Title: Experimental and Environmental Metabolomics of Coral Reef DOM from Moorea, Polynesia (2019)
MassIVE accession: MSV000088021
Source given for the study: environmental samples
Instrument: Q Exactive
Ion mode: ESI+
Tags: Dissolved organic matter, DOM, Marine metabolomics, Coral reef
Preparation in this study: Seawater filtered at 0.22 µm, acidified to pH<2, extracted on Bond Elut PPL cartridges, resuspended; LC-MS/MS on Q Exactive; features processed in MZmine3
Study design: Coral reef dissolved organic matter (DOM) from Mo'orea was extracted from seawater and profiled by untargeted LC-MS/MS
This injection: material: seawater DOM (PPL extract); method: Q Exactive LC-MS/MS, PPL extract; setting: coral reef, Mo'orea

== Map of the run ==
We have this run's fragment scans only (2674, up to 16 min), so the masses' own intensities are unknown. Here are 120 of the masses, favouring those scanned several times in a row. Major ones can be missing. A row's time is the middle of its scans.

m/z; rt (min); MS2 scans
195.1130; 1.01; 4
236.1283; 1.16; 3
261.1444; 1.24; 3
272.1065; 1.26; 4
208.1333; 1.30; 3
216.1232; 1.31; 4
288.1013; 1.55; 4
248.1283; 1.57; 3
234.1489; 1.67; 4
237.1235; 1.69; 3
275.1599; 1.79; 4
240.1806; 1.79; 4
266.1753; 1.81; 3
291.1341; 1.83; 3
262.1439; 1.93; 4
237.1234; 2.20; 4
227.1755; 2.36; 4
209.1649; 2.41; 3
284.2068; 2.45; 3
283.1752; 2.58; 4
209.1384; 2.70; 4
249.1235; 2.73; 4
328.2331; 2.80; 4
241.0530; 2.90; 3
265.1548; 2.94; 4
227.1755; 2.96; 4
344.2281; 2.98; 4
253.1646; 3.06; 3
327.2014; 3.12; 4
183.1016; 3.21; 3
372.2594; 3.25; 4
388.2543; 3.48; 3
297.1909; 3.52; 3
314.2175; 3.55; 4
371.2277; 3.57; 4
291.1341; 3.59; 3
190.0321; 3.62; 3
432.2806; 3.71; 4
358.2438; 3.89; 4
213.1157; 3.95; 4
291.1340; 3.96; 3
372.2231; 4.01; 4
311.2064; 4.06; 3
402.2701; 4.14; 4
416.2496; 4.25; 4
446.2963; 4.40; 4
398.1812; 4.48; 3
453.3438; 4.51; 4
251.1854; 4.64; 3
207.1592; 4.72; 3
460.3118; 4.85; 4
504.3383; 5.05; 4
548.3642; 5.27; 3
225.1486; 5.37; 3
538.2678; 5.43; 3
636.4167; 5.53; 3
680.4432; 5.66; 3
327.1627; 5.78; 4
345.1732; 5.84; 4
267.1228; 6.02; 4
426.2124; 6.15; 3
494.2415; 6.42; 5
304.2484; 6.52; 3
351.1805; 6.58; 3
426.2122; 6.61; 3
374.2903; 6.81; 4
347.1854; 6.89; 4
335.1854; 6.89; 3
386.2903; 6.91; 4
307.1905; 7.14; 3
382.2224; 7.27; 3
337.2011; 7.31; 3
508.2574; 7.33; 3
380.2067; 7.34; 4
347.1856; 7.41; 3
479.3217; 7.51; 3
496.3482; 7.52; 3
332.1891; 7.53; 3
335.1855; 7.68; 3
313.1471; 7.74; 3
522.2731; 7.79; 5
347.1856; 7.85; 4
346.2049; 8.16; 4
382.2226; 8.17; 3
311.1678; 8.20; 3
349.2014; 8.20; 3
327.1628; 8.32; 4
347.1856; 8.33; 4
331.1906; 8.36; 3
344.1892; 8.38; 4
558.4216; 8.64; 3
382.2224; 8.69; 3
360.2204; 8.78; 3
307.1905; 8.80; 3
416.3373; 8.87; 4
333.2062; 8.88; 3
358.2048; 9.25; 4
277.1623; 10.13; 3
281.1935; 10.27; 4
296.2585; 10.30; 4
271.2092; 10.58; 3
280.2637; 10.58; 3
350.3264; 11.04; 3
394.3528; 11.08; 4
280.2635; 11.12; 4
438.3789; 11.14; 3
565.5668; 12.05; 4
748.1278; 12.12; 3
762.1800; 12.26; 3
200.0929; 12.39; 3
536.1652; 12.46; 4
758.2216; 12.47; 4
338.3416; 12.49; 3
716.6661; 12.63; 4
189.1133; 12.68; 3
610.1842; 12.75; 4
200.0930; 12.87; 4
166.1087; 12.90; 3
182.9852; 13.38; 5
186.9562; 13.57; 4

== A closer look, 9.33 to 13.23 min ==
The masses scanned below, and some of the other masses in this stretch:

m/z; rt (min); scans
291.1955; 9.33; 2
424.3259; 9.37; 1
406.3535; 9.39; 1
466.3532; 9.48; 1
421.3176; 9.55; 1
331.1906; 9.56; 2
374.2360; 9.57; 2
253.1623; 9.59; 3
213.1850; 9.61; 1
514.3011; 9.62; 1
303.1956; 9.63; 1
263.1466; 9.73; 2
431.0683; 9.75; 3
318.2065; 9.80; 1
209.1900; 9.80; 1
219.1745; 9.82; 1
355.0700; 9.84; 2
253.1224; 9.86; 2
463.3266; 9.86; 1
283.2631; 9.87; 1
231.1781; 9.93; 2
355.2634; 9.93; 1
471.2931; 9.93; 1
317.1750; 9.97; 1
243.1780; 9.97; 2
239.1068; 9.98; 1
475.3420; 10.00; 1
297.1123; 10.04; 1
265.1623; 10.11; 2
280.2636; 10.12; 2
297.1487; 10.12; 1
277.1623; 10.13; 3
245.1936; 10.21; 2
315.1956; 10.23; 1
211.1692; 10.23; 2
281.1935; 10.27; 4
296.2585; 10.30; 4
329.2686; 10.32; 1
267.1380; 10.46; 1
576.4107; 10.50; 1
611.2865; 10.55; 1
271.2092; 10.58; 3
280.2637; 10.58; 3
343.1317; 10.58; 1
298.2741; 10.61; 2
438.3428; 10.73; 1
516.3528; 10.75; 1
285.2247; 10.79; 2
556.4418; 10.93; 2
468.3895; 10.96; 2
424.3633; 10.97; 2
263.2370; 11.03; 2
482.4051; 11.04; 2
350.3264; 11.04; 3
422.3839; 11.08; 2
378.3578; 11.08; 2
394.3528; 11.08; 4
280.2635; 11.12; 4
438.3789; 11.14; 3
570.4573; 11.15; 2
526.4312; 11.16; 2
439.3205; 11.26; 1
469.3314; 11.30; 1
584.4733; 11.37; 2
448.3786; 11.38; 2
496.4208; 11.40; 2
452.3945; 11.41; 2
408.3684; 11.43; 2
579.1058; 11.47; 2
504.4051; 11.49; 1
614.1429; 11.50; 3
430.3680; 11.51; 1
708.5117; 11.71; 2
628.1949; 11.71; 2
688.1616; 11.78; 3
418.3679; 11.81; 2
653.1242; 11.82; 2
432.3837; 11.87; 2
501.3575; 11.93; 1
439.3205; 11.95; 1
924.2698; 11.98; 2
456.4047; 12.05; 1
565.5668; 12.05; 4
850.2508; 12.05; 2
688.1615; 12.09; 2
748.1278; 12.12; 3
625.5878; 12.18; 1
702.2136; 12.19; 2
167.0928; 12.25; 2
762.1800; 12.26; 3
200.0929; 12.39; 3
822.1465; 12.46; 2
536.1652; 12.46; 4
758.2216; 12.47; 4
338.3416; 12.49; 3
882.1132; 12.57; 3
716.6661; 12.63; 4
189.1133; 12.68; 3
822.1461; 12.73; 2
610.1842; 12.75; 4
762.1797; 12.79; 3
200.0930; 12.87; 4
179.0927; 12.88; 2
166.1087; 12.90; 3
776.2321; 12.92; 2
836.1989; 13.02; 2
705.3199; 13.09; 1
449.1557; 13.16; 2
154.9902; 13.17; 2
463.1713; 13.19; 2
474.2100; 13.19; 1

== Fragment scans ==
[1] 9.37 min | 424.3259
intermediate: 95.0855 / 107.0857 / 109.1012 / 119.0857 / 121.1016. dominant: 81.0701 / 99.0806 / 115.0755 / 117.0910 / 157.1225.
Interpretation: Likely formula C21H42O7 ([M+NH4]+, ion C21H46NO7+). Likely class: Organooxygen compounds.
Peak formulas, by exact mass: 157.1225: C9H17O2+; 119.0857: C9H11+; 117.0910: C6H13O2+; 115.0755: C6H11O2+; 109.1012: C8H13+; 107.0857: C8H11+; 99.0806: C6H11O+; 95.0855: C7H11+; 81.0701: C6H9+
Possible structures for C21H42O7 [M+NH4]+ (probability): C=CCOCC(C)OCC(C)OCC(C)OCC(C)OCC(C)OCC(C)O: 0.41; not listed: 0.59

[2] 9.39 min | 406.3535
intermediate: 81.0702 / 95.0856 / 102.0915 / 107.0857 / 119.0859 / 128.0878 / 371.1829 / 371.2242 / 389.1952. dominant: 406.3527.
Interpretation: Tentative composition C22H48NO5+. This ion alone may not settle the call.
Peak formulas, by exact mass: 406.3527: C22H48NO5+ (precursor); 119.0859: C9H11+; 107.0857: C8H11+; 102.0915: C5H12NO+; 95.0856: C7H11+; 81.0702: C6H9+

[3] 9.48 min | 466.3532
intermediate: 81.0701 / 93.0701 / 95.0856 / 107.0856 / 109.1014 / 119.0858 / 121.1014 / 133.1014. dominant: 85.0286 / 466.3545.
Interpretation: Lipid: CAR 20:3;O (C27H47NO5, [M+H]+). The places of the oxygens and of any double bond are not determined.
Peak formulas, by exact mass: 466.3545: C27H48NO5+ (precursor); 133.1014: C10H13+; 119.0858: C9H11+; 109.1014: C8H13+; 107.0856: C8H11+; 95.0856: C7H11+; 93.0701: C7H9+; 85.0286: C4H5O2+; 81.0701: C6H9+

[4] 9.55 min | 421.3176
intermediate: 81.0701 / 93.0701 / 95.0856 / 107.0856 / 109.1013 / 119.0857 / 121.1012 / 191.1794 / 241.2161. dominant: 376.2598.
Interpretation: Neutral losses: C2H7N to 376.2598. Tentative formulas, best first: C23H41N4O3+, score 0.72. The first would be C23H40N4O3 as [M+H]+. Under C23H41N4O3+: assigned ions: 376.2598 C21H34N3O3+, 241.2161 C15H29O2+, 191.1794 C14H23+, 119.0857 C9H11+, 109.1013 C8H13+, 107.0856 C8H11+, 95.0856 C7H11+, 93.0701 C7H9+, 81.0701 C6H9+. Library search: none.

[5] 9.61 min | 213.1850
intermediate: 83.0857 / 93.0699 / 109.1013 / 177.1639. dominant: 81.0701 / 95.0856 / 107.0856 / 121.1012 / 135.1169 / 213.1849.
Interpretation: Likely formula C13H24O2 ([M+H]+, ion C13H25O2+).
Peak formulas, by exact mass: 213.1849: C13H25O2+ (precursor); 177.1639: C13H21+ loss of 2 H2O; 135.1169: C10H15+; 109.1013: C8H13+; 107.0856: C8H11+; 95.0856: C7H11+; 93.0699: C7H9+; 83.0857: C6H11+; 81.0701: C6H9+

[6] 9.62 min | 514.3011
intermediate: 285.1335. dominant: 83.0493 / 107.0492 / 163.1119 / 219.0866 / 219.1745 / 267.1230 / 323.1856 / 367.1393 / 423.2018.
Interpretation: Likely formula C26H40O9 ([M+NH4]+, ion C26H44NO9+). Likely class: Benzene and substituted derivatives.
Peak formulas, by exact mass: 323.1856: C18H27O5+; 285.1335: C14H21O6+; 267.1230: C14H19O5+; 219.1745: C15H23O+; 219.0866: C9H15O6+; 163.1119: C11H15O+; 107.0492: C7H7O+; 83.0493: C5H7O+
Possible structures for C26H40O9 [M+NH4]+ (probability): CC(C)(C)c1cc(CCC(=O)OCC(CO)(CO)COC(=O)CCC(=O)O)cc(C(C)(C)C)c1O (in silico): 0.17; not listed: 0.83

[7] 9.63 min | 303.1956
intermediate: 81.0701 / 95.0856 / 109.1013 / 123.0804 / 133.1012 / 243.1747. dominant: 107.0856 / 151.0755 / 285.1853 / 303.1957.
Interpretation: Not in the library, but it fragments like 3,8,12,16-tetramethyl-7,18-dioxatricyclo[13.3.0.06,8]octadeca-2,11,15-trien-17-one (CC1=CCCC2(C)OC2CCC(C)=CC2OC(=O)C(C)=C2CC1) offset by -14.0157 = -CH2. Formula C19H26O3, [M+H]+. The link is tentative.
Peak formulas, by exact mass: 303.1957: C19H27O3+ (precursor); 285.1853: C19H25O2+ loss of H2O; 243.1747: C17H23O+ loss of C2H4O2; 151.0755: C9H11O2+; 133.1012: C10H13+; 109.1013: C8H13+; 107.0856: C8H11+; 95.0856: C7H11+; 81.0701: C6H9+

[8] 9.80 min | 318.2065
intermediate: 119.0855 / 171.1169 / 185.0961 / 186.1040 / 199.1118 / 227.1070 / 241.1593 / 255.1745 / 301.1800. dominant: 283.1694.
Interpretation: Ion formula C19H28NO3+; adduct and structure open.
Peak formulas, by exact mass: 301.1800: C19H25O3+ loss of NH3; 283.1694: C19H23O2+ loss of H2O + NH3; 255.1745: C18H23O+ loss of CH5NO2; 241.1593: C17H21O+ loss of C2H7NO2; 199.1118: C14H15O+; 185.0961: C13H13O+; 171.1169: C13H15+; 119.0855: C9H11+

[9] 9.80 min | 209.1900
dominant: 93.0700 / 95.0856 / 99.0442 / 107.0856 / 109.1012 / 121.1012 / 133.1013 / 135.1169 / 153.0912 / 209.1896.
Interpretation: Likely formula C14H24O ([M+H]+, ion C14H25O+).
Peak formulas, by exact mass: 209.1896: C14H25O+ (precursor); 135.1169: C10H15+ loss of C4H10O; 109.1012: C8H13+; 107.0856: C8H11+; 95.0856: C7H11+; 93.0700: C7H9+

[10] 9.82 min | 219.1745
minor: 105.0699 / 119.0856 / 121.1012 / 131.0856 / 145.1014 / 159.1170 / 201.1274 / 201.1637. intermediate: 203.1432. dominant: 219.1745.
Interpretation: Ion formula C15H23O+; adduct and structure open.
Peak formulas, by exact mass: 219.1745: C15H23O+ (precursor); 203.1432: C14H19O+ loss of CH4; 201.1637: C15H21+ loss of H2O; 159.1170: C12H15+ loss of C3H8O; 145.1014: C11H13+ loss of C4H10O; 131.0856: C10H11+ loss of C5H12O; 119.0856: C9H11+; 105.0699: C8H9+

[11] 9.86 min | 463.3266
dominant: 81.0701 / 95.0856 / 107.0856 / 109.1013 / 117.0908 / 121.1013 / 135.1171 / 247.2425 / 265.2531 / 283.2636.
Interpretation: Neutral losses: C6H12O6 to 283.2636. By mass alone: 135.1171 C10H15+, 117.0908 C6H13O2+, 109.1013 C8H13+, 107.0856 C8H11+, 95.0856 C7H11+, 81.0701 C6H9+. No confident formula. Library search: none.

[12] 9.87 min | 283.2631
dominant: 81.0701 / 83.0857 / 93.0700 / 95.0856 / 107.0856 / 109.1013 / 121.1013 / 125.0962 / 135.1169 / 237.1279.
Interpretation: Likely formula C18H34O2 ([M+H]+, ion C18H35O2+).
Peak formulas, by exact mass: 135.1169: C10H15+; 125.0962: C8H13O+; 109.1013: C8H13+; 107.0856: C8H11+; 95.0856: C7H11+; 93.0700: C7H9+; 83.0857: C6H11+; 81.0701: C6H9+

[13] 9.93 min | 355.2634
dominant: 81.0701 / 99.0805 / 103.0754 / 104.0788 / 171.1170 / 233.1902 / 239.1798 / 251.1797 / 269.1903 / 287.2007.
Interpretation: Ion formula C24H35O2+; adduct and structure open.
Peak formulas, by exact mass: 287.2007: C19H27O2+ loss of C5H8; 269.1903: C19H25O+ loss of C5H10O; 251.1797: C19H23+; 239.1798: C18H23+; 233.1902: C16H25O+; 171.1170: C13H15+; 103.0754: C5H11O2+; 99.0805: C6H11O+; 81.0701: C6H9+

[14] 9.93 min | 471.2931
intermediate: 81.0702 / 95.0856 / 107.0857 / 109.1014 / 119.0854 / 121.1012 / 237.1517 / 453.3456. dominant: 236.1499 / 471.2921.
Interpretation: Tentative composition C23H44NaO8+. This ion alone may not settle the call.
Peak formulas, by exact mass: 471.2921: C23H44NaO8+ (precursor); 119.0854: C9H11+; 109.1014: C8H13+; 107.0857: C8H11+; 95.0856: C7H11+; 81.0702: C6H9+

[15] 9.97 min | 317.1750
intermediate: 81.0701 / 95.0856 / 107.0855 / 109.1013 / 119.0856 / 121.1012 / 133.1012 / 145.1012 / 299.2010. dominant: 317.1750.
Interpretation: Ion formula C19H25O4+; adduct and structure open.
Peak formulas, by exact mass: 317.1750: C19H25O4+ (precursor); 145.1012: C11H13+; 133.1012: C10H13+; 119.0856: C9H11+; 109.1013: C8H13+; 107.0855: C8H11+; 95.0856: C7H11+; 81.0701: C6H9+

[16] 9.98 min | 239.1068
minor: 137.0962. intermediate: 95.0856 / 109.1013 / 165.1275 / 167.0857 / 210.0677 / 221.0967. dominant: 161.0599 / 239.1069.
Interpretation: Ion formula C16H15O2+; adduct and structure open.
Peak formulas, by exact mass: 239.1069: C16H15O2+ (precursor); 221.0967: C16H13O+ loss of H2O; 210.0677: C14H10O2+•; 167.0857: C13H11+ loss of C3H4O2; 161.0599: C10H9O2+ loss of C6H6

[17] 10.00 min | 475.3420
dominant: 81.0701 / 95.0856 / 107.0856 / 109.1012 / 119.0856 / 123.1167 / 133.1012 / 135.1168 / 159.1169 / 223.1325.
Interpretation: Ion formula C29H47O5+; adduct and structure open.
Peak formulas, by exact mass: 223.1325: C13H19O3+; 159.1169: C12H15+; 135.1168: C10H15+; 133.1012: C10H13+; 123.1167: C9H15+; 119.0856: C9H11+; 109.1012: C8H13+; 107.0856: C8H11+; 95.0856: C7H11+; 81.0701: C6H9+

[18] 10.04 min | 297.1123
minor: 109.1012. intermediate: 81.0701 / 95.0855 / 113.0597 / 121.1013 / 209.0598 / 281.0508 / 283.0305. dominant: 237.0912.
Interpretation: Likely formula C18H16O4 ([M+H]+, ion C18H17O4+).
Peak formulas, by exact mass: 237.0912: C16H13O2+ loss of C2H4O2; 209.0598: C14H9O2+ loss of C4H8O2; 113.0597: C6H9O2+; 95.0855: C7H11+; 81.0701: C6H9+

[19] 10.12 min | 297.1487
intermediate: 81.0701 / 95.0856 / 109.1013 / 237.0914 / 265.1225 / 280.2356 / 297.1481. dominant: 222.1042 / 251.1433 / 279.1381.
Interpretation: Ion formula C19H21O3+; adduct and structure open.
Peak formulas, by exact mass: 297.1481: C19H21O3+ (precursor); 279.1381: C19H19O2+ loss of H2O; 265.1225: C18H17O2+ loss of CH4O; 251.1433: C18H19O+ loss of CH2O2; 237.0914: C16H13O2+ loss of C3H8O; 222.1042: C16H14O+•; 109.1013: C8H13+; 95.0856: C7H11+; 81.0701: C6H9+

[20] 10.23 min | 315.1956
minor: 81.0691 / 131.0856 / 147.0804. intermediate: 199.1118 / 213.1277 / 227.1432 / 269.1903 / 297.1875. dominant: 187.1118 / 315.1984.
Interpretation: Tentative: 1,4a-dimethyl-9-oxo-7-propan-2-yl-3,4,10,10a-tetrahydro-2H-phenanthrene-1-carboxylic acid (C20H26O3, [M+H]+), CC(C)c1ccc2c(c1)C(=O)CC1C(C)(C(=O)O)CCCC21C, or a close isomer.
Peak formulas, by exact mass: 315.1984: C20H27O3+ (precursor); 269.1903: C19H25O+ loss of CH2O2; 227.1432: C16H19O+ loss of C4H8O2; 213.1277: C15H17O+; 199.1118: C14H15O+; 187.1118: C13H15O+; 147.0804: C10H11O+; 131.0856: C10H11+; 81.0691: C6H9+

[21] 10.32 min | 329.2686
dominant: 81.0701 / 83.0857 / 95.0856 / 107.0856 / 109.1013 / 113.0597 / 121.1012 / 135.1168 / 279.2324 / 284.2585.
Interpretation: Likely formula C19H36O4 ([M+H]+, ion C19H37O4+).
Peak formulas, by exact mass: 279.2324: C18H31O2+; 135.1168: C10H15+; 113.0597: C6H9O2+; 109.1013: C8H13+; 107.0856: C8H11+; 95.0856: C7H11+; 83.0857: C6H11+; 81.0701: C6H9+

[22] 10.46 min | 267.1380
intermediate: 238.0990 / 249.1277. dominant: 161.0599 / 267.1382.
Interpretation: Ion formula C18H19O2+; adduct and structure open.
Peak formulas, by exact mass: 267.1382: C18H19O2+ (precursor); 249.1277: C18H17O+ loss of H2O; 238.0990: C16H14O2+•; 161.0599: C10H9O2+

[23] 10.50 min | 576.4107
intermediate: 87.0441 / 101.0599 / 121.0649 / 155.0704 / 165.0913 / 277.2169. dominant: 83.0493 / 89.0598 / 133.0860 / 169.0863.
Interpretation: Tentative composition C30H58NO9+.
Peak formulas, by exact mass: 277.2169: C18H29O2+; 169.0863: C9H13O3+; 165.0913: C10H13O2+; 155.0704: C8H11O3+; 133.0860: C6H13O3+; 121.0649: C8H9O+; 101.0599: C5H9O2+; 89.0598: C4H9O2+; 87.0441: C4H7O2+; 83.0493: C5H7O+

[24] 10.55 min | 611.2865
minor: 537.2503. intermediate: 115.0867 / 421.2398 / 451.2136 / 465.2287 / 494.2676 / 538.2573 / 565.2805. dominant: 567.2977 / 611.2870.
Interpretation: Likely formula C35H38N4O6 ([M+H]+, ion C35H39N4O6+). Likely class: Tetrapyrroles and derivatives.
Peak formulas, by exact mass: 611.2870: C35H39N4O6+ (precursor); 567.2977: C34H39N4O4+ loss of CO2; 565.2805: C34H37N4O4+ loss of CH2O2; 538.2573: C32H34N4O4+•; 537.2503: C32H33N4O4+ loss of C3H6O2; 465.2287: C29H29N4O2+; 451.2136: C28H27N4O2+; 421.2398: C28H29N4+; 115.0867: C5H11N2O+

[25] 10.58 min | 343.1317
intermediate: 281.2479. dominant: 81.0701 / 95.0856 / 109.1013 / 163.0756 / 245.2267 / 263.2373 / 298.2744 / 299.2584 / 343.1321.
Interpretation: By mass alone: 109.1013 C8H13+, 95.0856 C7H11+, 81.0701 C6H9+. No confident formula. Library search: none.

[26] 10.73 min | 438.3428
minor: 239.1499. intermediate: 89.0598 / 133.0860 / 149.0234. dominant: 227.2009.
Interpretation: Likely formula C22H44O7 ([M+NH4]+, ion C22H48NO7+).
Peak formulas, by exact mass: 239.1499: C10H23O6+; 227.2009: C14H27O2+; 133.0860: C6H13O3+; 89.0598: C4H9O2+
Possible structures for C22H44O7 [M+NH4]+ (probability): CCCCCCCCCCCC(=O)OCCOCCOCCOCCOCCO: 0.44; not listed: 0.56

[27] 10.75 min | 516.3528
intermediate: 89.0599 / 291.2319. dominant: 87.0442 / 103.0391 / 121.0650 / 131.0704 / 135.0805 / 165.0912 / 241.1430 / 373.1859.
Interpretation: Tentatively CCCCCCCCCc1ccc(OCCOCCOCCOCCOCCOCC(=O)O)cc1 or a related isomer (C27H46O8, [M+NH4]+).
Peak formulas, by exact mass: 373.1859: C18H29O8+; 291.2319: C19H31O2+; 241.1430: C13H21O4+; 165.0912: C10H13O2+; 135.0805: C9H11O+; 131.0704: C6H11O3+; 121.0650: C8H9O+; 103.0391: C4H7O3+; 87.0442: C4H7O2+
Possible structures for C27H46O8 [M+NH4]+ (probability): CCCCCCCCCc1ccc(OCCOCCOCCOCCOCCOCC(=O)O)cc1: 0.42; CCC(C)CCC(CC)c1ccc(OCCOCCOCCOCCOCCOCC(=O)O)cc1: 0.08; not listed: 0.50

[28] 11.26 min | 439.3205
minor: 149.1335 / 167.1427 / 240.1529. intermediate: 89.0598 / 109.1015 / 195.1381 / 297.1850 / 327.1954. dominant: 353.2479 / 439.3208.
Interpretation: Ion formula C29H43O3+; adduct and structure open.
Peak formulas, by exact mass: 439.3208: C29H43O3+ (precursor); 353.2479: C24H33O2+ loss of C5H10O; 327.1954: C21H27O3+; 297.1850: C20H25O2+; 195.1381: C12H19O2+; 167.1427: C11H19O+; 149.1335: C11H17+; 109.1015: C8H13+

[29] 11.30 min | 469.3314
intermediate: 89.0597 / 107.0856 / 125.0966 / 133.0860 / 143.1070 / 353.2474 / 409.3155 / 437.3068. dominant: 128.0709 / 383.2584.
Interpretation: Tentative composition C30H45O4+.
Peak formulas, by exact mass: 437.3068: C29H41O3+ loss of CH4O; 383.2584: C25H35O3+ loss of C5H10O; 353.2474: C24H33O2+; 143.1070: C8H15O2+; 125.0966: C8H13O+; 107.0856: C8H11+

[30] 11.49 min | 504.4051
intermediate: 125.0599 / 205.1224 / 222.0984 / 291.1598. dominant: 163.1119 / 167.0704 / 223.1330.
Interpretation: Ion formula C31H54NO4+; adduct and structure open.
Peak formulas, by exact mass: 291.1598: C17H23O4+; 223.1330: C13H19O3+; 205.1224: C13H17O2+; 167.0704: C9H11O3+; 163.1119: C11H15O+; 125.0599: C7H9O2+

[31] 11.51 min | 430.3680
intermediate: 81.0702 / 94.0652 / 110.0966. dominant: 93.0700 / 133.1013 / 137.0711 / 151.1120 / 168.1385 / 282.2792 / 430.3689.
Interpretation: Ion formula C28H48NO2+; adduct and structure open.
Peak formulas, by exact mass: 430.3689: C28H48NO2+ (precursor); 282.2792: C18H36NO+; 168.1385: C10H18NO+; 151.1120: C10H15O+; 133.1013: C10H13+; 110.0966: C7H12N+; 94.0652: C6H8N+; 93.0700: C7H9+; 81.0702: C6H9+

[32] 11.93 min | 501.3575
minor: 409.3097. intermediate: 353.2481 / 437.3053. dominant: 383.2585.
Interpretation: Ion formula C31H49O5+; adduct and structure open.
Peak formulas, by exact mass: 437.3053: C29H41O3+; 409.3097: C28H41O2+ loss of C3H8O3; 383.2585: C25H35O3+; 353.2481: C24H33O2+

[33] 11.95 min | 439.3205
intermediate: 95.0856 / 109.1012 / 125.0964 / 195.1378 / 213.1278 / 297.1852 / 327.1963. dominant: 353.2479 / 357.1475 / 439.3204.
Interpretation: Ion formula C29H43O3+; adduct and structure open.
Peak formulas, by exact mass: 439.3204: C29H43O3+ (precursor); 353.2479: C24H33O2+ loss of C5H10O; 327.1963: C21H27O3+; 297.1852: C20H25O2+; 213.1278: C15H17O+; 195.1378: C12H19O2+; 125.0964: C8H13O+; 109.1012: C8H13+; 95.0856: C7H11+

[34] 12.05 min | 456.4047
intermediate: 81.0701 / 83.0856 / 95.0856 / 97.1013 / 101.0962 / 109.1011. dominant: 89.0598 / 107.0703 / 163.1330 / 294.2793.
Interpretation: Tentative composition C27H54NO4+.
Peak formulas, by exact mass: 294.2793: C19H36NO+; 163.1330: C8H19O3+; 109.1011: C8H13+; 107.0703: C4H11O3+; 101.0962: C6H13O+; 97.1013: C7H13+; 95.0856: C7H11+; 83.0856: C6H11+; 81.0701: C6H9+

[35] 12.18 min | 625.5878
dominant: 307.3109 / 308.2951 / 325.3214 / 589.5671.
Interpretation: Ion formula C38H77N2O4+; adduct and structure open. Likely class: Fatty Acyls.
Peak formulas, by exact mass: 589.5671: C38H73N2O2+ loss of 2 H2O; 325.3214: C20H41N2O+; 308.2951: C20H38NO+; 307.3109: C20H39N2+

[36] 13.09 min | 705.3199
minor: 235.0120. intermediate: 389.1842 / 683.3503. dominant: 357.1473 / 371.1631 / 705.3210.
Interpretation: Formula C37H42F2N6O6 ([M+H]+), rings plus double bonds: 19. No structure assigned.
Peak formulas, by exact mass: 705.3210: C37H43F2N6O6+ (precursor); 389.1842: C16H26FN4O6+; 235.0120: C5H4FN4O6+

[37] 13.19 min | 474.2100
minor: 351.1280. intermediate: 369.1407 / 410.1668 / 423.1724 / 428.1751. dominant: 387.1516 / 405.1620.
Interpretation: Tentative formulas, best first: C18H37NO11P+, score 0.14. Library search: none.

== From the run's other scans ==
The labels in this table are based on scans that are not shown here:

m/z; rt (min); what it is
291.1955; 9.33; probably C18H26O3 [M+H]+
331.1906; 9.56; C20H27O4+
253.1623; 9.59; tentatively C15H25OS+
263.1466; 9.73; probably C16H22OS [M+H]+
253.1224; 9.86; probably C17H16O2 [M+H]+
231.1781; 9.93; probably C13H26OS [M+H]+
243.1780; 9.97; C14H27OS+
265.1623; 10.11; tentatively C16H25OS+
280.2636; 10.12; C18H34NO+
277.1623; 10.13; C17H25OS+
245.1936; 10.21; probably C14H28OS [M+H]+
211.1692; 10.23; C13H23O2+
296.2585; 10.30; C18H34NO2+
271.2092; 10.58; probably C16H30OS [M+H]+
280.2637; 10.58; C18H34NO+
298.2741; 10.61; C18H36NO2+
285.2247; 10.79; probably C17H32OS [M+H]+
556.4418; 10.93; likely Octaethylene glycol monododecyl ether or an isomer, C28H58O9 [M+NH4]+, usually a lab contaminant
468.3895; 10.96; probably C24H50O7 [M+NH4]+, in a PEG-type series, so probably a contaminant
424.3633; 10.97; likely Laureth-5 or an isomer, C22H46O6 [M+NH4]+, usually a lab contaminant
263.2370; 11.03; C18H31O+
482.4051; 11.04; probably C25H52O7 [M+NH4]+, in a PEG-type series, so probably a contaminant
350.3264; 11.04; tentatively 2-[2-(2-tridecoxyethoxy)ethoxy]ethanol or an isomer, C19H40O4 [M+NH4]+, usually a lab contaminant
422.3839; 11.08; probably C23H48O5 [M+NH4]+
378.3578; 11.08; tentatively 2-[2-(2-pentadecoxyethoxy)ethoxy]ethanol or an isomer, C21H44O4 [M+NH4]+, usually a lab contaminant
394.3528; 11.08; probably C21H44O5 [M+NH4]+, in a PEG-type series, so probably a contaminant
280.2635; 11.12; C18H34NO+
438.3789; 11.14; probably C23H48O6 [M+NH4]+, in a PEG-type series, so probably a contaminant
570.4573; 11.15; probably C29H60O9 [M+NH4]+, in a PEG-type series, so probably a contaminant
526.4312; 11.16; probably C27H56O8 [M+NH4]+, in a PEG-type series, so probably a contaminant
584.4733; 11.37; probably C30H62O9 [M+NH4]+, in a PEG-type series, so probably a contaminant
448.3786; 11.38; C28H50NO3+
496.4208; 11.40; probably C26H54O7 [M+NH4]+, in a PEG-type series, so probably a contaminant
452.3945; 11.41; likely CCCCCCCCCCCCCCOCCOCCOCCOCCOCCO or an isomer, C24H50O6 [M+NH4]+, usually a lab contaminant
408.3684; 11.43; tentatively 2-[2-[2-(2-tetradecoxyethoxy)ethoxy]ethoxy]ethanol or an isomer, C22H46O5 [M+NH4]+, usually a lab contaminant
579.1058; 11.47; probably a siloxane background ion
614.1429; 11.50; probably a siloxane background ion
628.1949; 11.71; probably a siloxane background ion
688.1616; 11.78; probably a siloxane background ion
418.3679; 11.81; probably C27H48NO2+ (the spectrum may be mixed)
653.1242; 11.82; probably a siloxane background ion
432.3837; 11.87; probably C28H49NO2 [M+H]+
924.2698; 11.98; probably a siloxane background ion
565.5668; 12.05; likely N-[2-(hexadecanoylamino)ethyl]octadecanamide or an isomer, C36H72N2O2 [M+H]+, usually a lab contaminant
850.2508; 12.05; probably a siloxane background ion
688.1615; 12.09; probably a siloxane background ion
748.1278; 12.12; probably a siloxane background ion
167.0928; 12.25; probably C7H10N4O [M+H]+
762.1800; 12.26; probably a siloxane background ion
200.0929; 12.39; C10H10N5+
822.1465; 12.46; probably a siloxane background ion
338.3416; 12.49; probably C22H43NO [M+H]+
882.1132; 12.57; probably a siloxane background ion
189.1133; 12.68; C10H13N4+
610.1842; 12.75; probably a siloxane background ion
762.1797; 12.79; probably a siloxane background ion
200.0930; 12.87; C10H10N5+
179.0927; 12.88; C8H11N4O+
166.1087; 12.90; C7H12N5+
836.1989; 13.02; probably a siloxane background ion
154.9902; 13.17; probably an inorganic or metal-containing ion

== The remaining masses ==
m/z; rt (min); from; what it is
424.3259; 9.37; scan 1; probably C21H42O7 [M+NH4]+
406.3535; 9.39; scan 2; tentatively C22H48NO5+
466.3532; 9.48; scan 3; CAR 20:3;O, C27H47NO5 [M+H]+
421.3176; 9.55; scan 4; no label
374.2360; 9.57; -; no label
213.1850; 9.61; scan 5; probably C13H24O2 [M+H]+
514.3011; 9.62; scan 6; probably C26H40O9 [M+NH4]+
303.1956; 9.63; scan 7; probably C19H26O3 [M+H]+
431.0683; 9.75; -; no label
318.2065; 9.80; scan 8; C19H28NO3+
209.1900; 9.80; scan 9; probably C14H24O [M+H]+
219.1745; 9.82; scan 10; C15H23O+
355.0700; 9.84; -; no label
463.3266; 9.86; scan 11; no label
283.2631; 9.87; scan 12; probably C18H34O2 [M+H]+
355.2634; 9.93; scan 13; C24H35O2+
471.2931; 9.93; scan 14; tentatively C23H44NaO8+
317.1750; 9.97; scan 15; C19H25O4+
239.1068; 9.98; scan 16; C16H15O2+
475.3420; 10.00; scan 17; C29H47O5+
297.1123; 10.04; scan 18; probably C18H16O4 [M+H]+
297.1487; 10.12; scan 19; C19H21O3+
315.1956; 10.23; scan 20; tentatively 1,4a-dimethyl-9-oxo-7-propan-2-yl-3,4,10,10a-tetrahydro-2H-phenanthrene-1-carboxylic acid or an isomer, C20H26O3 [M+H]+
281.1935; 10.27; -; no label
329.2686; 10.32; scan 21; probably C19H36O4 [M+H]+
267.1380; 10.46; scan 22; C18H19O2+
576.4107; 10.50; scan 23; tentatively C30H58NO9+
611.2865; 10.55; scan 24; probably C35H38N4O6 [M+H]+
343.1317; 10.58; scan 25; no label
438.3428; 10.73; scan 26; probably C22H44O7 [M+NH4]+
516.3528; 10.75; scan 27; tentatively CCCCCCCCCc1ccc(OCCOCCOCCOCCOCCOCC(=O)O)cc1 or an isomer, C27H46O8 [M+NH4]+, usually a lab contaminant
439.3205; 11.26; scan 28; C29H43O3+
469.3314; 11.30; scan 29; tentatively C30H45O4+
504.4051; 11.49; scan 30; C31H54NO4+
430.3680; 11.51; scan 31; C28H48NO2+
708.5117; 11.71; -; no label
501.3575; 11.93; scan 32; C31H49O5+
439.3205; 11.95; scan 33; C29H43O3+
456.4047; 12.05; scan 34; tentatively C27H54NO4+
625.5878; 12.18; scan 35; C38H77N2O4+
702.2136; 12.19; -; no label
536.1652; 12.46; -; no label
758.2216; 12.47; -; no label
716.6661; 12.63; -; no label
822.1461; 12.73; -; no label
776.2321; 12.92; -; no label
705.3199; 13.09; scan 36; probably C37H42F2N6O6 [M+H]+
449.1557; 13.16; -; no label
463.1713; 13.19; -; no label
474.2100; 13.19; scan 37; no label